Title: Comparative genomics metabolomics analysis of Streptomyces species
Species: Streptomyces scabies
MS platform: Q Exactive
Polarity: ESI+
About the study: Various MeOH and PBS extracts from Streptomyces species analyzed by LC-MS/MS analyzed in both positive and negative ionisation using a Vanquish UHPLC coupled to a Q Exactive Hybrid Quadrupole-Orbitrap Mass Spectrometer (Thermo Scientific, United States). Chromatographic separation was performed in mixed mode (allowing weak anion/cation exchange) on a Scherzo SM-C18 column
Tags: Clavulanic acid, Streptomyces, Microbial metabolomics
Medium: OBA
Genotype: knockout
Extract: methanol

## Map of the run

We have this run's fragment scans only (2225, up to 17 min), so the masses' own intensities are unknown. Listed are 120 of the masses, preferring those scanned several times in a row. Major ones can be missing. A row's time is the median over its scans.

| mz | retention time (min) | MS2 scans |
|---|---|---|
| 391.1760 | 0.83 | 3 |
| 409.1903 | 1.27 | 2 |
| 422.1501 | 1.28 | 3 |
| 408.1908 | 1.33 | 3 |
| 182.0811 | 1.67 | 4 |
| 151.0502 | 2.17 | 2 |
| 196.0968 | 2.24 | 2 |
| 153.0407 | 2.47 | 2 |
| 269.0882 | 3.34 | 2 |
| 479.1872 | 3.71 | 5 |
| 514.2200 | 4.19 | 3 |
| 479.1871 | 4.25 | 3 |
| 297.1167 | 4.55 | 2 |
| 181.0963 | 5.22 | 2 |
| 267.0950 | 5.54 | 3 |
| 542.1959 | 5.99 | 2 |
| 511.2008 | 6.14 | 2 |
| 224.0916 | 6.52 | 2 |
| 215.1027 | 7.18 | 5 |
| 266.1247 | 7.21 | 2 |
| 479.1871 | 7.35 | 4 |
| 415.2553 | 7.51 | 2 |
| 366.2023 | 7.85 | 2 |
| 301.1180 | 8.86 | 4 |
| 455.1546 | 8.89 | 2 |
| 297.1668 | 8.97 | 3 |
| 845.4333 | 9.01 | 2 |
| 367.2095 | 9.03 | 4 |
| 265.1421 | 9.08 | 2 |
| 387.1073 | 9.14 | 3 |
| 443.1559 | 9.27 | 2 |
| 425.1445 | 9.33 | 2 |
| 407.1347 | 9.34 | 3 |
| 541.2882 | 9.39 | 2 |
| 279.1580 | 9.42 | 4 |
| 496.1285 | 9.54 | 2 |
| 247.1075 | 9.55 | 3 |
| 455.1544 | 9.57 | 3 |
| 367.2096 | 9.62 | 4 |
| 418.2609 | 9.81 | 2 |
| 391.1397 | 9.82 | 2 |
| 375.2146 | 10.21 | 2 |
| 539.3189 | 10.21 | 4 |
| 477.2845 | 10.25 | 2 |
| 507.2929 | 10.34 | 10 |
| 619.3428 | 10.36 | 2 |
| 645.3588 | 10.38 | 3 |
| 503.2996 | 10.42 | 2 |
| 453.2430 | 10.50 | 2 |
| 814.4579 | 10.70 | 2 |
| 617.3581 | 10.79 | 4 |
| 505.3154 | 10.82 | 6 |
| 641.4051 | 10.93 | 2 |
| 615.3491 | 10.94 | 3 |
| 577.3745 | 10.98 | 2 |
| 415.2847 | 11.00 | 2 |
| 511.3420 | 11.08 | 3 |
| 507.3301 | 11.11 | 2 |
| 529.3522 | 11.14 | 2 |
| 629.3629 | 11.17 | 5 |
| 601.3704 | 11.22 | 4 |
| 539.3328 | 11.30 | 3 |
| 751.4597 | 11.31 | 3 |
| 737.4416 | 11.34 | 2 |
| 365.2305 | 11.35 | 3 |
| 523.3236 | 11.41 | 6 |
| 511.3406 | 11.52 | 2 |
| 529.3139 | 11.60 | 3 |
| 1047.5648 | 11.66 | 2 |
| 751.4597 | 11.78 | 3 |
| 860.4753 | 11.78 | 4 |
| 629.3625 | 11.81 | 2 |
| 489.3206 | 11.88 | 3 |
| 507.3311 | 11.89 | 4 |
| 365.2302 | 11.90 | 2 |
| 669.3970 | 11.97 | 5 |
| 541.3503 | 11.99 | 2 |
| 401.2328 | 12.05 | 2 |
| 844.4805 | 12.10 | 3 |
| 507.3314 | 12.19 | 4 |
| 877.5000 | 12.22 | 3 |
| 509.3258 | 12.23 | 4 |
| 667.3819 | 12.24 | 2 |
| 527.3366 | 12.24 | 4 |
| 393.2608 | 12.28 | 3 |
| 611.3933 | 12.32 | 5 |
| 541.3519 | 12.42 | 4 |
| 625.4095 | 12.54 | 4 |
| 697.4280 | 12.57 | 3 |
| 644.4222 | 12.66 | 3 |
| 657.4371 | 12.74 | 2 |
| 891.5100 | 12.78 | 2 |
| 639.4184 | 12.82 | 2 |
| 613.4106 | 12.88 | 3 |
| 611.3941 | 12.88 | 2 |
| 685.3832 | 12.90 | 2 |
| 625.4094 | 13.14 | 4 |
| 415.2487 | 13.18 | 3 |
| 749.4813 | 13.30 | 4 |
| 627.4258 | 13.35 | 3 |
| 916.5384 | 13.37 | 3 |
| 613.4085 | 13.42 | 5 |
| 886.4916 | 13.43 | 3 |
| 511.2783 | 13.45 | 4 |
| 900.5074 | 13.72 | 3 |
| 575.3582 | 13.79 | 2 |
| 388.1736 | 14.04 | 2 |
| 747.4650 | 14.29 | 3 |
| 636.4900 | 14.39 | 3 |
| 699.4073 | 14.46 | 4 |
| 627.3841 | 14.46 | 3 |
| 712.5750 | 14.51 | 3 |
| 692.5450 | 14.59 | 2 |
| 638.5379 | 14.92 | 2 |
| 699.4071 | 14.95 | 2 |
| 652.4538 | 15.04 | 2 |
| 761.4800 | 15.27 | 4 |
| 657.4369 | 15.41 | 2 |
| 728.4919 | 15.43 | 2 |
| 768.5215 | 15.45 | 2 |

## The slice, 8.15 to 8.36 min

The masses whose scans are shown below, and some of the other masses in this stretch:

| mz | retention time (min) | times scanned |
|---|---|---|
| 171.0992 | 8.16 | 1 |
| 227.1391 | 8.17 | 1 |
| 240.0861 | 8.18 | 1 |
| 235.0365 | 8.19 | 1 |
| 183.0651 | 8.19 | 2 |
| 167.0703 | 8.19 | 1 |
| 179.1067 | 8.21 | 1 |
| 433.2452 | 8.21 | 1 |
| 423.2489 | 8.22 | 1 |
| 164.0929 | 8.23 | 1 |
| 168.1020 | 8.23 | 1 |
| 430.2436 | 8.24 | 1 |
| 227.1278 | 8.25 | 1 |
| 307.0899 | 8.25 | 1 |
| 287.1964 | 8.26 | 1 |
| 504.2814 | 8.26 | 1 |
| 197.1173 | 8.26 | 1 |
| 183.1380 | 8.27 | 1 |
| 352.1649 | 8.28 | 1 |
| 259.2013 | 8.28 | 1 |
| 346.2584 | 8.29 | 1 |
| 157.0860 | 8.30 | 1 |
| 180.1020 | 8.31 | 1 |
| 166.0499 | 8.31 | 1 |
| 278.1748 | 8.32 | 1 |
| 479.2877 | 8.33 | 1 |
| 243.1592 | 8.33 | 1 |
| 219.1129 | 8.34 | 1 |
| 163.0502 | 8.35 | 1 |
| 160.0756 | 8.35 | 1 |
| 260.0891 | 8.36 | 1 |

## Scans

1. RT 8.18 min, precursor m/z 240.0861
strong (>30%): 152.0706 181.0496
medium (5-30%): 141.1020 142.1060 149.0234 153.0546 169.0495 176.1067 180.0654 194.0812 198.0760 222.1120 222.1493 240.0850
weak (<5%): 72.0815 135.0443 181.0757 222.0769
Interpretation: C11H14NO5+; most likely C11H13NO5 as [M+H]+. No structure assigned. Estimated probability 0.91.
Peak assignments:
  72.0815 = C4H10N+
  135.0443 = C8H7O2+
  149.0234 = C8H5O3+ (C3H9NO2 lost)
  152.0706 = C8H10NO2+ (C3H4O3 lost)
  153.0546 = C8H9O3+ (C3H5NO2 lost)
  169.0495 = C8H9O4+ (C3H5NO lost)
  180.0654 = C9H10NO3+ (C2H4O2 lost)
  181.0496 = C9H9O4+ (C2H5NO lost)
  194.0812 = C10H12NO3+ (CH2O2 lost)
  198.0760 = C9H12NO4+ (C2H2O lost)
  222.0769 = C11H12NO4+ (H2O lost)
  240.0850 = precursor

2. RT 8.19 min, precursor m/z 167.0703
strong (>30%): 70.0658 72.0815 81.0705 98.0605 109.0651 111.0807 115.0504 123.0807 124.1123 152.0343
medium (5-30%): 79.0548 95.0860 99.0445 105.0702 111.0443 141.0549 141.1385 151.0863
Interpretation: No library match. Formula: undetermined. Losses from the precursor: CO2 to 123.0807, C3H2O3 to 81.0705. Low-mass fragments fit 141.0549 C7H9O3+, 123.0807 C8H11O+, 111.0807 C7H11O+, 111.0443 C6H7O2+, 109.0651 C7H9O+, 105.0702 C8H9+, 99.0445 C5H7O2+, 98.0605 C5H8NO+, 95.0860 C7H11+, 81.0705 C6H9+.

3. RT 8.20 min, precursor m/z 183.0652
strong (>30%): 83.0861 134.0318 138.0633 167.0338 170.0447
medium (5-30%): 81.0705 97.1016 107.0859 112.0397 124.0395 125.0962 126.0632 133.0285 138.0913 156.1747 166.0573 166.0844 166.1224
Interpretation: C9H11O4+; most likely C9H10O4 as [M+H]+. No structure assigned. Much of the strong signal is not assigned to this ion.

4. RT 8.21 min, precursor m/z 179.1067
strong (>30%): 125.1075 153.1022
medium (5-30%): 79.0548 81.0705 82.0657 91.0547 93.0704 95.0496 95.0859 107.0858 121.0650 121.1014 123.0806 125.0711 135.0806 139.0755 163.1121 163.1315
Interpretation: C11H15O2+; most likely C11H14O2 as [M+H]+. No structure assigned. Much of the strong signal is not assigned to this ion.

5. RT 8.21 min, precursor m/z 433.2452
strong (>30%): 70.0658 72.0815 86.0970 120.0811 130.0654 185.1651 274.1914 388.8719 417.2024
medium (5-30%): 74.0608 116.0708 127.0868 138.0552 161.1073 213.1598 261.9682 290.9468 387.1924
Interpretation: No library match. Formula: undetermined. Low-mass fragments fit 161.1073 C10H13N2+, 138.0552 C7H8NO2+, 130.0654 C9H8N+, 127.0868 C6H11N2O+, 120.0811 C8H10N+, 116.0708 C5H10NO2+, 86.0970 C5H12N+. Commonly read as 130.0654 (indole methylene), 120.0811 (phenylalanine immonium), 86.0970 (leucine or isoleucine immonium), though other structures fit.

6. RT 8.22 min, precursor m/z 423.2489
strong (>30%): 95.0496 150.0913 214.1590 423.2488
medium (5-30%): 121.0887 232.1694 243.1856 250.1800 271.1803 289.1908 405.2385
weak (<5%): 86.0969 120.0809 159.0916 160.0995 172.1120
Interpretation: Ion formula probably C22H35N2O6+. Estimated probability 0.83.
Peak assignments:
  95.0496 = C6H7O+
  121.0887 = C8H11N+•
  150.0913 = C9H12NO+
  214.1590 = C15H20N+
  232.1694 = C15H22NO+
  243.1856 = C16H23N2+
  250.1800 = C15H24NO2+
  271.1803 = C17H23N2O+
  289.1908 = C17H25N2O2+
  405.2385 = C22H33N2O5+ (H2O lost)
  423.2488 = precursor

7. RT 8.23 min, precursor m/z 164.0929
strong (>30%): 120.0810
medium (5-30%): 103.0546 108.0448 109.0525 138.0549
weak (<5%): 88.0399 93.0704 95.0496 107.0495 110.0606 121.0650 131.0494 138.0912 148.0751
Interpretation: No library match. Formula: undetermined. Low-mass fragments fit 120.0810 C8H10N+, 108.0448 C6H6NO+, 103.0546 C8H7+. Commonly read as 120.0810 (phenylalanine immonium), though other structures fit.

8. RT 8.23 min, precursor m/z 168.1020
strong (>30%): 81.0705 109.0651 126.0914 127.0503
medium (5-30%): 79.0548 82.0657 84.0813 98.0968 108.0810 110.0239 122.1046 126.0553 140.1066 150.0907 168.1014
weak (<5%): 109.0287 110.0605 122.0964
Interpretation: C9H14NO2+; most likely C9H13NO2 as [M+H]+. No structure assigned. Estimated probability 0.85.
Possible structures for C9H13NO2 [M+H]+ (probability):
  50% Azaspirodecanedione, O=C1CC2(CCCC2)CC(=O)N1
  50% something else
Peak assignments:
  79.0548 = C6H7+ (C3H7NO2 lost)
  81.0705 = C6H9+ (C3H5NO2 lost)
  82.0657 = C5H8N+ (C4H6O2 lost)
  84.0813 = C5H10N+ (C4H4O2 lost)
  98.0968 = C6H12N+ (C3H2O2 lost)
  108.0810 = C7H10N+ (C2H4O2 lost)
  109.0287 = C6H5O2+ (C3H9N lost)
  109.0651 = C7H9O+ (C2H5NO lost)
  110.0239 = C5H4NO2+ (C4H10 lost)
  110.0605 = C6H8NO+ (C3H6O lost)
  122.0964 = C8H12N+ (CH2O2 lost)
  126.0553 = C6H8NO2+ (C3H6 lost)
  126.0914 = C7H12NO+ (C2H2O lost)
  140.1066 = C8H14NO+ (CO lost)
  150.0907 = C9H12NO+ (H2O lost)
  168.1014 = precursor

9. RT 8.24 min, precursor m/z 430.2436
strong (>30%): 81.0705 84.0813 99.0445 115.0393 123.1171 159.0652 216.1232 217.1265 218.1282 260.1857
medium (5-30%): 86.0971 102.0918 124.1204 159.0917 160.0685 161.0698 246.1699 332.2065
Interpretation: Ion formula probably C21H36NO8+. Estimated probability 0.83.
Peak assignments:
  81.0705 = C6H9+
  84.0813 = C5H10N+
  86.0971 = C5H12N+
  99.0445 = C5H7O2+
  102.0918 = C5H12NO+
  115.0393 = C5H7O3+
  123.1171 = C9H15+
  159.0652 = C7H11O4+
  216.1232 = C10H18NO4+
  246.1699 = C12H24NO4+
  260.1857 = C13H26NO4+
  332.2065 = C16H30NO6+ (C5H6O2 lost)

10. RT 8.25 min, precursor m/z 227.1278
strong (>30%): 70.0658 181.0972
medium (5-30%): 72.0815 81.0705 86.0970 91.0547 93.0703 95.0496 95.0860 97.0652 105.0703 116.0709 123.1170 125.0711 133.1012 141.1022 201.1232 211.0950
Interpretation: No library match. Formula: undetermined. Losses from the precursor: C5H8O4 to 95.0860, C6H10O4 to 81.0705. Low-mass fragments fit 133.1012 C10H13+, 123.1170 C9H15+, 105.0703 C8H9+, 97.0652 C6H9O+, 95.0860 C7H11+, 95.0496 C6H7O+, 93.0703 C7H9+, 91.0547 C7H7+, 86.0970 C5H12N+. Commonly read as 86.0970 (leucine or isoleucine immonium), though other structures fit.

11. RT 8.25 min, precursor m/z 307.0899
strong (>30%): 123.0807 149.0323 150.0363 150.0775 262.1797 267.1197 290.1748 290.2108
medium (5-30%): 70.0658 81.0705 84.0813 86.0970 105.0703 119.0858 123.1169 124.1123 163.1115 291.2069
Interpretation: Ion formula probably C12H16N2NaO6+. This ion alone may not settle the call.

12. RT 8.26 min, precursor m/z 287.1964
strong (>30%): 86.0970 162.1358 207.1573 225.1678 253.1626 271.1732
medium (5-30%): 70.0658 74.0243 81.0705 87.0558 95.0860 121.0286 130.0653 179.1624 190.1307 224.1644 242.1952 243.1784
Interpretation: Ion formula probably C14H27N2O4+. This ion alone may not settle the call. Estimated probability 0.61.
Peak assignments:
  70.0658 = C4H8N+
  74.0243 = C2H4NO2+
  81.0705 = C6H9+
  86.0970 = C5H12N+
  87.0558 = C3H7N2O+
  95.0860 = C7H11+
  121.0286 = C7H5O2+
  130.0653 = C9H8N+
  224.1644 = C13H22NO2+ (CH5NO2 lost)

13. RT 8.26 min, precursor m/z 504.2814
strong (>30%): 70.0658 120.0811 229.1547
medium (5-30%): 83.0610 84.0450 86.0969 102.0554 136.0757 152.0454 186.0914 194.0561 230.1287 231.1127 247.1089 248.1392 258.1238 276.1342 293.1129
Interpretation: C25H38N5O6+; most likely C25H37N5O6 as [M+H]+. No structure assigned. Estimated probability 0.96.
Peak assignments:
  70.0658 = C4H8N+
  83.0610 = C4H7N2+
  84.0450 = C4H6NO+
  86.0969 = C5H12N+
  102.0554 = C4H8NO2+
  120.0811 = C8H10N+
  136.0757 = C8H10NO+
  152.0454 = C6H6N3O2+
  186.0914 = C12H12NO+
  194.0561 = C8H8N3O3+
  229.1547 = C11H21N2O3+
  230.1287 = C13H16N3O+
  231.1127 = C13H15N2O2+
  247.1089 = C13H15N2O3+
  248.1392 = C13H18N3O2+
  258.1238 = C14H16N3O2+
  276.1342 = C14H18N3O3+
  293.1129 = C14H17N2O5+

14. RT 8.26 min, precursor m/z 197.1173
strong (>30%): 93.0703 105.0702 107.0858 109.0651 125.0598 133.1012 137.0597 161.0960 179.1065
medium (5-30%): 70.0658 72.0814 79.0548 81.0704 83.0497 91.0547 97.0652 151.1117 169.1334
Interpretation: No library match. Formula: undetermined. Losses from the precursor: H2O to 179.1065, 2 H2O to 161.0960, CH2O2 to 151.1117, CH2O2 + H2O to 133.1012. Low-mass fragments fit 151.1117 C10H15O+, 133.1012 C10H13+, 125.0598 C7H9O2+, 109.0651 C7H9O+, 107.0858 C8H11+, 105.0702 C8H9+, 97.0652 C6H9O+, 93.0703 C7H9+, 91.0547 C7H7+, 83.0497 C5H7O+, 81.0704 C6H9+, 79.0548 C6H7+. Commonly read as 91.0547 (benzyl or tropylium), though other structures fit.

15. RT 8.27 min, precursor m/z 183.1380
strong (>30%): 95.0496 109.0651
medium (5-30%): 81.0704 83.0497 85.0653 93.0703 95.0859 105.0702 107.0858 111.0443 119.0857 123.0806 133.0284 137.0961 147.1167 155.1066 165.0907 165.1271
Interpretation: The ion is C11H19O2+. Estimated probability 0.99.
Peak assignments:
  81.0704 = C6H9+
  83.0497 = C5H7O+
  85.0653 = C5H9O+ (C6H10O lost)
  93.0703 = C7H9+ (C4H10O2 lost)
  95.0496 = C6H7O+ (C5H12O lost)
  95.0859 = C7H11+ (C4H8O2 lost)
  105.0702 = C8H9+
  107.0858 = C8H11+ (C3H8O2 lost)
  109.0651 = C7H9O+ (C4H10O lost)
  111.0443 = C6H7O2+ (C5H12 lost)
  119.0857 = C9H11+
  123.0806 = C8H11O+ (C3H8O lost)
  137.0961 = C9H13O+ (C2H6O lost)
  147.1167 = C11H15+ (2 H2O lost)
  155.1066 = C9H15O2+ (C2H4 lost)
  165.1271 = C11H17O+ (H2O lost)

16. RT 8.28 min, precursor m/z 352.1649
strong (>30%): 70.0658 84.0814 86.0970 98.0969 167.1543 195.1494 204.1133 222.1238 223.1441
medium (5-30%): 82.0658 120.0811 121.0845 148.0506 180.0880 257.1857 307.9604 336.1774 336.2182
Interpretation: [M+H]+ of C20H21N3O3; probably H-phe-trp-oh, NC(Cc1ccccc1)C(=O)NC(Cc1c[nH]c2ccccc12)C(=O)O or a near isomer. This scan alone may not settle the call. Estimated probability 0.75.
Peak assignments:
  70.0658 = C4H8N+
  82.0658 = C5H8N+
  84.0814 = C5H10N+
  86.0970 = C5H12N+
  98.0969 = C6H12N+
  120.0811 = C8H10N+
  148.0506 = C7H6N3O+
  204.1133 = C11H14N3O+
  222.1238 = C11H16N3O2+

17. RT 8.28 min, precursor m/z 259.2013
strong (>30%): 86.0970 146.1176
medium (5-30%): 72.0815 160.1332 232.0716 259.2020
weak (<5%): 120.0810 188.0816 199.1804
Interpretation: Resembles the [M+H]+ spectrum of H-Leu-Ile-OH (CCC(C)C(NC(=O)C(N)CC(C)C)C(=O)O, m/z 245.1860); the precursor differs by +CH2. Ion C13H27N2O3+, neutral C13H26N2O3. Most simply one more CH2 (methylated form or homolog), position undetermined. The formula is firmer than the structure.
Peak assignments:
  72.0815 = C4H10N+
  86.0970 = C5H12N+
  120.0810 = C8H10N+
  146.1176 = C7H16NO2+
  160.1332 = C8H18NO2+ (C5H9NO lost)
  199.1804 = C11H23N2O+ (C2H4O2 lost)
  259.2020 = precursor

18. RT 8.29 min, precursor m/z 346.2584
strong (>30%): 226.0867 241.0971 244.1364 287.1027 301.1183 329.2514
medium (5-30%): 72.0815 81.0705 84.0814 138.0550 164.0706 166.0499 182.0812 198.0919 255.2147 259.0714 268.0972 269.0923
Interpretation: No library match. Formula: undetermined. Low-mass fragments fit 138.0550 C7H8NO2+, 84.0814 C5H10N+, 81.0705 C6H9+. Commonly read as 84.0814 (lysine or pipecolate immonium), though other structures fit.

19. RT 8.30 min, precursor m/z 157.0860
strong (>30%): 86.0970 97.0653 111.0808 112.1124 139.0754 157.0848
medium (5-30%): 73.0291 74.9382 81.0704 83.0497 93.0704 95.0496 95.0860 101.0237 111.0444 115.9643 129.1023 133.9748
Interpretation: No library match. Formula: undetermined. Losses from the precursor: H2O to 139.0754, CH2O2 to 111.0808, C4H8 to 101.0237, C2H4O2 to 97.0653. Low-mass fragments fit 111.0808 C7H11O+, 111.0444 C6H7O2+, 101.0237 C4H5O3+, 97.0653 C6H9O+, 95.0860 C7H11+, 95.0496 C6H7O+, 93.0704 C7H9+, 83.0497 C5H7O+, 81.0704 C6H9+.

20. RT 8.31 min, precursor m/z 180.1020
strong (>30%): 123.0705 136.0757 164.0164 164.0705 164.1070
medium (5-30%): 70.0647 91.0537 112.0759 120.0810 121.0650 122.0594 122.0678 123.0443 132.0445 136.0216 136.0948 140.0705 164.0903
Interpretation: C10H14NO2+; most likely C10H13NO2 as [M+H]+. No structure assigned. Estimated probability 0.83.
Peak assignments:
  70.0647 = C4H8N+
  91.0537 = C7H7+ (C3H7NO2 lost)
  112.0759 = C6H10NO+ (C4H4O lost)
  120.0810 = C8H10N+ (C2H4O2 lost)
  121.0650 = C8H9O+ (C2H5NO lost)
  122.0594 = C7H8NO+ (C3H6O lost)
  123.0443 = C7H7O2+ (C3H7N lost)
  132.0445 = C8H6NO+
  136.0757 = C8H10NO+ (C2H4O lost)
  140.0705 = C7H10NO2+ (C3H4 lost)
  164.0705 = C9H10NO2+ (CH4 lost)

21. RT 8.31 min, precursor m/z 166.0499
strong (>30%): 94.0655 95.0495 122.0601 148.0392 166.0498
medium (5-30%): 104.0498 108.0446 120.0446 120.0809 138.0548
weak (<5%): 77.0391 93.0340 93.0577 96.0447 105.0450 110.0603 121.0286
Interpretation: The ion is C8H8NO3+. Estimated probability 1.00.
Peak assignments:
  94.0655 = C6H8N+ (C2O3 lost)
  95.0495 = C6H7O+ (C2HNO2 lost)
  104.0498 = C7H6N+ (CH2O3 lost)
  108.0446 = C6H6NO+ (C2H2O2 lost)
  120.0446 = C7H6NO+ (CH2O2 lost)
  122.0601 = C7H8NO+ (CO2 lost)
  138.0548 = C7H8NO2+ (CO lost)
  148.0392 = C8H6NO2+ (H2O lost)
  166.0498 = precursor

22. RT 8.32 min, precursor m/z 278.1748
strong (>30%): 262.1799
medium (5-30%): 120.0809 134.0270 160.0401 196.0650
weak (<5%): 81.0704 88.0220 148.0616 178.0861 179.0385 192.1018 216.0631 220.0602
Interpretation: C16H24NO3+; most likely C16H23NO3 as [M+H]+. No structure assigned.

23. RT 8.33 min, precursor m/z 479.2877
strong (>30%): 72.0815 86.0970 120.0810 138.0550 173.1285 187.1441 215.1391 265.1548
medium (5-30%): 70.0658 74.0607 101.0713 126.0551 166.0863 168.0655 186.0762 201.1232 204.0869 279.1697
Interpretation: C24H39N4O6+; most likely C24H38N4O6 as [M+H]+. No structure assigned. Estimated probability 0.96. Likely class: Polypeptides.
Peak assignments:
  70.0658 = C4H8N+
  72.0815 = C4H10N+
  74.0607 = C3H8NO+
  86.0970 = C5H12N+
  101.0713 = C4H9N2O+
  120.0810 = C8H10N+
  126.0551 = C6H8NO2+
  138.0550 = C7H8NO2+
  166.0863 = C9H12NO2+
  168.0655 = C8H10NO3+
  173.1285 = C8H17N2O2+
  186.0762 = C8H12NO4+
  187.1441 = C9H19N2O2+
  201.1232 = C9H17N2O3+
  204.0869 = C8H14NO5+
  215.1391 = C10H19N2O3+
  265.1548 = C14H21N2O3+

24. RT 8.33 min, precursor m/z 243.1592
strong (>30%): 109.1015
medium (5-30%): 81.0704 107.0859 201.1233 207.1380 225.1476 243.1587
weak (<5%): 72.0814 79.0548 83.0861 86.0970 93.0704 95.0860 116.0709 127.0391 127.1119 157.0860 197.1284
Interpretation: C13H23O4+; most likely C13H22O4 as [M+H]+. No structure assigned. Estimated probability 0.88.
Peak assignments:
  81.0704 = C6H9+
  107.0859 = C8H11+
  109.1015 = C8H13+
  207.1380 = C13H19O2+ (2 H2O lost)
  243.1587 = precursor

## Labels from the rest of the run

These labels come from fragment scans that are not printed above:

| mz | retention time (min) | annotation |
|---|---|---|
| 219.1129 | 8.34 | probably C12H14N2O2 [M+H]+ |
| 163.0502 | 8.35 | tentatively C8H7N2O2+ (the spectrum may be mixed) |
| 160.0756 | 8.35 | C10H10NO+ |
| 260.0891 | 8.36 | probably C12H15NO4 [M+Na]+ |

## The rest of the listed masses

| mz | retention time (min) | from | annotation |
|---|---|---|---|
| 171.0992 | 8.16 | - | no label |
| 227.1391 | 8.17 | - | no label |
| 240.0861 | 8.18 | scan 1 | probably C11H13NO5 [M+H]+ |
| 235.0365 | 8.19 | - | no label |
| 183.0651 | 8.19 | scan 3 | probably C9H10O4 [M+H]+ (the spectrum may be mixed) |
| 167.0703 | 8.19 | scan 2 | no label |
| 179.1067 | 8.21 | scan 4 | probably C11H14O2 [M+H]+ (the spectrum may be mixed) |
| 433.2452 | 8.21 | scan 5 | no label |
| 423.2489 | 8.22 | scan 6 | tentatively C22H35N2O6+ |
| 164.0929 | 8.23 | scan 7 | no label |
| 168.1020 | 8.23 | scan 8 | probably C9H13NO2 [M+H]+ |
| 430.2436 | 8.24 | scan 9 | tentatively C21H36NO8+ |
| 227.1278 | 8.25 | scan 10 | no label |
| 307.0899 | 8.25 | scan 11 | tentatively C12H16N2NaO6+ |
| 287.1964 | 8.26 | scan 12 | tentatively C14H27N2O4+ |
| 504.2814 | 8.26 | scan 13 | probably C25H37N5O6 [M+H]+ |
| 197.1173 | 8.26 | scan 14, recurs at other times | no label (perhaps background, or a peak's tail) |
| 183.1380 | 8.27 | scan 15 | C11H19O2+ |
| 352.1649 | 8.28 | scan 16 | likely H-phe-trp-oh or an isomer, C20H21N3O3 [M+H]+ |
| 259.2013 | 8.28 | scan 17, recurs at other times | probably C13H26N2O3 [M+H]+ (perhaps background, or a peak's tail) |
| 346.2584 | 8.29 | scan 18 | no label |
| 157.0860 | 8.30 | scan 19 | no label |
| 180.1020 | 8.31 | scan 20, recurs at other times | probably C10H13NO2 [M+H]+ (perhaps background, or a peak's tail) |
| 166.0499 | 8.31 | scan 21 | C8H8NO3+ |
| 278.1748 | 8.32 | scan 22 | probably C16H23NO3 [M+H]+ |
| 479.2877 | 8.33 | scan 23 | probably C24H38N4O6 [M+H]+ |
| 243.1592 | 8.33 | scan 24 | probably C13H22O4 [M+H]+ |